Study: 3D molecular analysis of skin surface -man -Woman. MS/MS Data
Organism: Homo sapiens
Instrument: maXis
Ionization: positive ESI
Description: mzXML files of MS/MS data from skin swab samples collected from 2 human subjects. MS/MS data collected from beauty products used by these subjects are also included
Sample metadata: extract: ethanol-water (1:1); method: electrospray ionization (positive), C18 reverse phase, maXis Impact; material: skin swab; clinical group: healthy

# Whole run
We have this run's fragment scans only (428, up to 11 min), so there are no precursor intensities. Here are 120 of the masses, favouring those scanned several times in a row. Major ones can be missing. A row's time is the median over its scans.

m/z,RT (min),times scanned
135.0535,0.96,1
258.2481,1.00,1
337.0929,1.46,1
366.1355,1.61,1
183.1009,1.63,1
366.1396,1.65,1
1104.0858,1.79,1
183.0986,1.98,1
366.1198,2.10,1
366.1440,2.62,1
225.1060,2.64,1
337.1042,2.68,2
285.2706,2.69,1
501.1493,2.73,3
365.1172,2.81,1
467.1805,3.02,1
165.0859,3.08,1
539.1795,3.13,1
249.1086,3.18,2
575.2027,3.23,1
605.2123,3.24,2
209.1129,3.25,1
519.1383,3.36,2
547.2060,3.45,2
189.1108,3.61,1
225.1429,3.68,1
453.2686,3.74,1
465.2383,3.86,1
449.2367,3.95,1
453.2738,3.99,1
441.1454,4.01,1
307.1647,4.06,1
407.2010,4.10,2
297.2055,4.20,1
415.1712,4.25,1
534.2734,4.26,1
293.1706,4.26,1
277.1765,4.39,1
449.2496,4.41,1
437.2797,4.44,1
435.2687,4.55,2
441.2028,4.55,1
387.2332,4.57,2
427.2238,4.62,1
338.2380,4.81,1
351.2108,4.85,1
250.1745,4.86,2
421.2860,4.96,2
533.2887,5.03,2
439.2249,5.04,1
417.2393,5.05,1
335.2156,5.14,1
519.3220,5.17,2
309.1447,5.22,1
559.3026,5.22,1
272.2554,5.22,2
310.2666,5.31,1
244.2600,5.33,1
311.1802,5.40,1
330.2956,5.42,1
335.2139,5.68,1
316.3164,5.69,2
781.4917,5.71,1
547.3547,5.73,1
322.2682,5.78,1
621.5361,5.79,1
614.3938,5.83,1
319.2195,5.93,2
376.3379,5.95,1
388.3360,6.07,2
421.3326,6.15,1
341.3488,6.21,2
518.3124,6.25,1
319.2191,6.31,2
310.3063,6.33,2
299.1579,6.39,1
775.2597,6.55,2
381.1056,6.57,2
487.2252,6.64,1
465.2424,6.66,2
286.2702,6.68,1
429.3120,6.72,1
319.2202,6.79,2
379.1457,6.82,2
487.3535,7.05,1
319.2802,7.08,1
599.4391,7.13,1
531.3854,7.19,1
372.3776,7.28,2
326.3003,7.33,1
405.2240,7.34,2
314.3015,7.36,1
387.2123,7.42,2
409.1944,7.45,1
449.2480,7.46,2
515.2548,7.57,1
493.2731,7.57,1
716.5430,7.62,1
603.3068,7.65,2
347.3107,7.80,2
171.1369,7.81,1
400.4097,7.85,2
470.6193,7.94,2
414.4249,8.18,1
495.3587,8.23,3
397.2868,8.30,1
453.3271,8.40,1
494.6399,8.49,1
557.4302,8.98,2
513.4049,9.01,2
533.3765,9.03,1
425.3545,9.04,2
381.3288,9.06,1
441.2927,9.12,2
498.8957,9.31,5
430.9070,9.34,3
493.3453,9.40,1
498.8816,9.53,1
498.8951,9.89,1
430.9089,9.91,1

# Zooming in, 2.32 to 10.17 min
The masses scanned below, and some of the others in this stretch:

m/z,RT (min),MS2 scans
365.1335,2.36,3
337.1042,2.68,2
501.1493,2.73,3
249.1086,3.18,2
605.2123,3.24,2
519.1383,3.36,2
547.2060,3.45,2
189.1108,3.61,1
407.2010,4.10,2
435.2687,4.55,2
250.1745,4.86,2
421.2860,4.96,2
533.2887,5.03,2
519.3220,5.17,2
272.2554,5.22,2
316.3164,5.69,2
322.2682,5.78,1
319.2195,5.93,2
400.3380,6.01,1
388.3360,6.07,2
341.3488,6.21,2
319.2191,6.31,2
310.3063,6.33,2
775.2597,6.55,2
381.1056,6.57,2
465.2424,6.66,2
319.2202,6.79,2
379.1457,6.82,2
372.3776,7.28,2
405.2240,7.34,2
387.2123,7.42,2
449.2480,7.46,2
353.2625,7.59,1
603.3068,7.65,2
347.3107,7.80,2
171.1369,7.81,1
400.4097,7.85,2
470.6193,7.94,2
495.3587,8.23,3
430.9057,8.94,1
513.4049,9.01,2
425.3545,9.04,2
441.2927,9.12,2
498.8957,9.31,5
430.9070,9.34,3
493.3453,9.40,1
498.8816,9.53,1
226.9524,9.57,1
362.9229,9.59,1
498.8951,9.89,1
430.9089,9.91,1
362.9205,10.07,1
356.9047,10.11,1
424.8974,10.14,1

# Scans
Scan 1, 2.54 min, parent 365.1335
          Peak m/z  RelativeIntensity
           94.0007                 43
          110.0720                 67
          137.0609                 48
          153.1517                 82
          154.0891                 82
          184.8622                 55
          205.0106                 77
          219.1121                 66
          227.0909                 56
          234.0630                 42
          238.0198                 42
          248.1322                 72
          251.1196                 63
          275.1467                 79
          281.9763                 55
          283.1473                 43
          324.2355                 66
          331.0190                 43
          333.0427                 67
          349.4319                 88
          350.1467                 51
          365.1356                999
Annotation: Best ion formula, uncertain: C20H22NaO5+. This ion alone may not settle the call.

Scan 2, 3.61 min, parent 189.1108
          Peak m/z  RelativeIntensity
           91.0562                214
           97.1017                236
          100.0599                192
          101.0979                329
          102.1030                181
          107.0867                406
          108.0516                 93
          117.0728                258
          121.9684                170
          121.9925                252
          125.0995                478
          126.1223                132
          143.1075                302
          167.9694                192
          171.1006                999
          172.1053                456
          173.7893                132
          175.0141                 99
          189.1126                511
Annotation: Ion C9H17O4+, likely [M+H]+ of C9H16O4; structure open. Some main peaks are unassigned, so the spectrum may be mixed.

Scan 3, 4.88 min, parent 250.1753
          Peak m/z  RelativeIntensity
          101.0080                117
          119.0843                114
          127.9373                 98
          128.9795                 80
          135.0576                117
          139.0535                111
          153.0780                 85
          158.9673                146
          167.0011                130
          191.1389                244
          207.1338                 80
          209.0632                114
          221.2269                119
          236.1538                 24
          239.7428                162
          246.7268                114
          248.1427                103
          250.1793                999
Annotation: Best ion formula, uncertain: C13H25NNaO2+. This ion alone may not settle the call.

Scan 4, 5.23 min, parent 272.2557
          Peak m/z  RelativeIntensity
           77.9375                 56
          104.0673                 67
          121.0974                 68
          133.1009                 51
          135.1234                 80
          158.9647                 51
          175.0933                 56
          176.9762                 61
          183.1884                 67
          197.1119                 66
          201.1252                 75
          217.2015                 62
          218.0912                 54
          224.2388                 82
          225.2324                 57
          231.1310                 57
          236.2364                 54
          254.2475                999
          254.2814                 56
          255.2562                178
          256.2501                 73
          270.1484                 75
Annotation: Best ion formula, uncertain: C16H34NO2+. (p = 0.55).
Fragment ions: 254.2475: C16H32NO+ loss of H2O | 236.2364: C16H30N+ loss of 2 H2O | 224.2388: C15H30N+ loss of CH4O2 | 133.1009: C10H13+

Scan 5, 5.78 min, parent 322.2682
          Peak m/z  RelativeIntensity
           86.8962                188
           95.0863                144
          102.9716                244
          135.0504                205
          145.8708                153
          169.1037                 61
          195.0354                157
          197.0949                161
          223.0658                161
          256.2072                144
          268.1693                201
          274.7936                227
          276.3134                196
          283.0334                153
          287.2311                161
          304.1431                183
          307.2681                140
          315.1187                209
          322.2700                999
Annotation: Ion formula C18H37NNaO2+; adduct and structure open. This ion alone may not settle the call. Some main peaks are unassigned, so the spectrum may be mixed.

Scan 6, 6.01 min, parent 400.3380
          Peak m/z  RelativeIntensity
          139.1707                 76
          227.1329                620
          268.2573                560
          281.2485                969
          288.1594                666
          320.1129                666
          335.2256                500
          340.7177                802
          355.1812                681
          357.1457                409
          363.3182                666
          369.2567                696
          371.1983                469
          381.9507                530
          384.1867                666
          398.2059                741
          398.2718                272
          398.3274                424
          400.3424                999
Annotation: Best ion formula, uncertain: C23H46NO4+. This scan alone may not settle the call. Some main peaks are unassigned, so the spectrum may be mixed.

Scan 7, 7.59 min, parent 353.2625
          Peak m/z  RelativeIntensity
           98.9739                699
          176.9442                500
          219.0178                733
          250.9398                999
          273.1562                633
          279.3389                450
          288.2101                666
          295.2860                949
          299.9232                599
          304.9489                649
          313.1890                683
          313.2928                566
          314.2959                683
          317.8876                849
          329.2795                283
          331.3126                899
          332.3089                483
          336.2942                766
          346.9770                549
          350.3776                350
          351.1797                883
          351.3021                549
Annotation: Best ion formula, uncertain: C19H38NaO4+. This ion alone may not settle the call.

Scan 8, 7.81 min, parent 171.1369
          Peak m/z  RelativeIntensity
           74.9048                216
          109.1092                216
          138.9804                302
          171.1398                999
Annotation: Best ion formula, uncertain: C10H19O2+. May be an in-source fragment.

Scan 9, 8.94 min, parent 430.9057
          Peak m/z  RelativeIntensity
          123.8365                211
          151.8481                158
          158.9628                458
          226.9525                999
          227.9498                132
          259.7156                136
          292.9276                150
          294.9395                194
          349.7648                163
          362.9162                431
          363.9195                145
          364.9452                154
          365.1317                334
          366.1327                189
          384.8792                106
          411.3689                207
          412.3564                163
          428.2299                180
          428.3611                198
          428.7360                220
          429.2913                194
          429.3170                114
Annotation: Reads as inorganic or metal-containing ion. (p = 0.65)

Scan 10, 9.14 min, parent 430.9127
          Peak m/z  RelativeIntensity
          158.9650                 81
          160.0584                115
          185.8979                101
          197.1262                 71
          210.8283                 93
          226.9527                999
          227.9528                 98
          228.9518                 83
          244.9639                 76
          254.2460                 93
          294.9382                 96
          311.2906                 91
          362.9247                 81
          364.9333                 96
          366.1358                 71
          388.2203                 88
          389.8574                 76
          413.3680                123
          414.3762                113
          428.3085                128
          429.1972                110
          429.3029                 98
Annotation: Reads as salt cluster ion. This scan alone may not settle the call. (p = 0.75)

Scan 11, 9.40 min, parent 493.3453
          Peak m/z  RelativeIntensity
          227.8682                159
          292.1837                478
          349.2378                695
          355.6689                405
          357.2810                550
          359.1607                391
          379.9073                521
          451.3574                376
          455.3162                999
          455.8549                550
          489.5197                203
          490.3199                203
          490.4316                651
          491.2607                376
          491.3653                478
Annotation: Best ion formula, uncertain: C27H50NaO6+. This ion alone may not settle the call.

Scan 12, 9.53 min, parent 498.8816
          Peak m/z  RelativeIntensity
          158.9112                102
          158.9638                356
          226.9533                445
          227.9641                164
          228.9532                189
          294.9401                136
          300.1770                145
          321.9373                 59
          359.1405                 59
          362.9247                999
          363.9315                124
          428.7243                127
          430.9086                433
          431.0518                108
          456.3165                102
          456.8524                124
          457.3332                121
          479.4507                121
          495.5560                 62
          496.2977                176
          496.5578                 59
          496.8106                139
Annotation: Reads as inorganic or metal-containing ion. (p = 0.65)

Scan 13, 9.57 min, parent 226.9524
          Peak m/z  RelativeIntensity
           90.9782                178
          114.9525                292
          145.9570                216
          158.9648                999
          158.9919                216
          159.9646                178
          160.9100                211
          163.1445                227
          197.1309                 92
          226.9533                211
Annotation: Reads as salt cluster ion. (p = 0.65)

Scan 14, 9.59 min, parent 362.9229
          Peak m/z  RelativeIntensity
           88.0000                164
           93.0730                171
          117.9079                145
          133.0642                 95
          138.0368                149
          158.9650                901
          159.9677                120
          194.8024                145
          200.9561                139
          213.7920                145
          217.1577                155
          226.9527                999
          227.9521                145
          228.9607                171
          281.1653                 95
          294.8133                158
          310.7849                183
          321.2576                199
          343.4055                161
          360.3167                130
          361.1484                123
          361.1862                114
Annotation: Reads as salt cluster ion. This scan alone may not settle the call. (p = 0.51)

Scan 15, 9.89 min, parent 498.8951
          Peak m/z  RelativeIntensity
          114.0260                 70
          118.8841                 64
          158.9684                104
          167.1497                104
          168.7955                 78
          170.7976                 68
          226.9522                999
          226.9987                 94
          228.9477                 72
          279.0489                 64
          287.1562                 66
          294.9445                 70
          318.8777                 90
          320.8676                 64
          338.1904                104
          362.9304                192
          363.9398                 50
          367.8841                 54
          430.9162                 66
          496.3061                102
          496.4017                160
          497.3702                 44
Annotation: Reads as inorganic or metal-containing ion. (p = 0.65)

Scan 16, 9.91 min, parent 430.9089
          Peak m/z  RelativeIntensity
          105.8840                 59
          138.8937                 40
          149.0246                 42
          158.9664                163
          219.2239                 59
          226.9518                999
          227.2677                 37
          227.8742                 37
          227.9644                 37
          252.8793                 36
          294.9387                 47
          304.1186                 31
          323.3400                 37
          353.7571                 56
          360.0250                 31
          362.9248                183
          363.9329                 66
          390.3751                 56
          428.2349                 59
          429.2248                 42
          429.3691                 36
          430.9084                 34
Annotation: Reads as inorganic or metal-containing ion. (p = 0.80)

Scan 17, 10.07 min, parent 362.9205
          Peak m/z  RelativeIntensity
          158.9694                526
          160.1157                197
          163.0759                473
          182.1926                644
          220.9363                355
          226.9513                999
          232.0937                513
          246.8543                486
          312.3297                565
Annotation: Reads as inorganic or metal-containing ion. This scan alone may not settle the call. (p = 0.73)

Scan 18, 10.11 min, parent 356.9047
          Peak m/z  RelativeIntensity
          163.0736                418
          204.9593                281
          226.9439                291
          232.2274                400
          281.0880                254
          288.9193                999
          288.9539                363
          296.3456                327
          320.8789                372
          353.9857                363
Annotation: Reads as inorganic or metal-containing ion. (p = 0.65)

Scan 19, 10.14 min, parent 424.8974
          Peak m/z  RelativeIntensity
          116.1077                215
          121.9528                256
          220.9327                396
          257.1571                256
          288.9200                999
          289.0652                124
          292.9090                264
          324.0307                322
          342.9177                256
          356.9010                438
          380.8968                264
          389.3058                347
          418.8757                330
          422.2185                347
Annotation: Reads as inorganic or metal-containing ion. (p = 0.65)

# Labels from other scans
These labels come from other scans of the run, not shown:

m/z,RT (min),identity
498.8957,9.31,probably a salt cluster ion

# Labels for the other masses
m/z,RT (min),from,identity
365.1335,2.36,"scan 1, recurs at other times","tentatively C20H22NaO5+ (perhaps background, or a peak's tail)"
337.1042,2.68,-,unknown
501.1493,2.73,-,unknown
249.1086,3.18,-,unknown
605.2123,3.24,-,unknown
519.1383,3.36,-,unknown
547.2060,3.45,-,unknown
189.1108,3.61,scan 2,probably C9H16O4 [M+H]+ (the spectrum may be mixed)
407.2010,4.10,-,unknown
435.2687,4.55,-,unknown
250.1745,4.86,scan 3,tentatively C13H25NNaO2+
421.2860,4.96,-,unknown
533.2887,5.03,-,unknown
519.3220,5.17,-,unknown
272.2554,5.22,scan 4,tentatively C16H34NO2+
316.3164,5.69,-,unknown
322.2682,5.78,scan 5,probably C18H37NNaO2+ (the spectrum may be mixed)
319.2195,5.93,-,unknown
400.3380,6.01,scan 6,tentatively C23H46NO4+ (the spectrum may be mixed)
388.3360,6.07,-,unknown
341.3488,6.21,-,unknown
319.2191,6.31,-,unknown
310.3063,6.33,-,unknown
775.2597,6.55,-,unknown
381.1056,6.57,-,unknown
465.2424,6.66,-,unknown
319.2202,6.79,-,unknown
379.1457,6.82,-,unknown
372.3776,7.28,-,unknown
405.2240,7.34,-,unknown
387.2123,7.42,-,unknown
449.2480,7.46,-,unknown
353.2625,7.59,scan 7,tentatively C19H38NaO4+
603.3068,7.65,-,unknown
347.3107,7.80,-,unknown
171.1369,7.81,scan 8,tentatively C10H19O2+
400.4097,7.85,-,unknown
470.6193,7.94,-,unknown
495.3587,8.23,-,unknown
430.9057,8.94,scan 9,probably an inorganic or metal-containing ion
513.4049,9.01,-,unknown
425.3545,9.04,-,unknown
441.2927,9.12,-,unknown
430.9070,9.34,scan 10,probably a salt cluster ion
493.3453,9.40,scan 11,tentatively C27H50NaO6+
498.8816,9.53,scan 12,probably an inorganic or metal-containing ion
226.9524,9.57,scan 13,probably a salt cluster ion
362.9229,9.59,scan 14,probably a salt cluster ion
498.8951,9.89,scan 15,probably an inorganic or metal-containing ion
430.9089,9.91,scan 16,probably an inorganic or metal-containing ion
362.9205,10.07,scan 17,probably an inorganic or metal-containing ion
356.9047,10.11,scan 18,probably an inorganic or metal-containing ion
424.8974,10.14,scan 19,probably an inorganic or metal-containing ion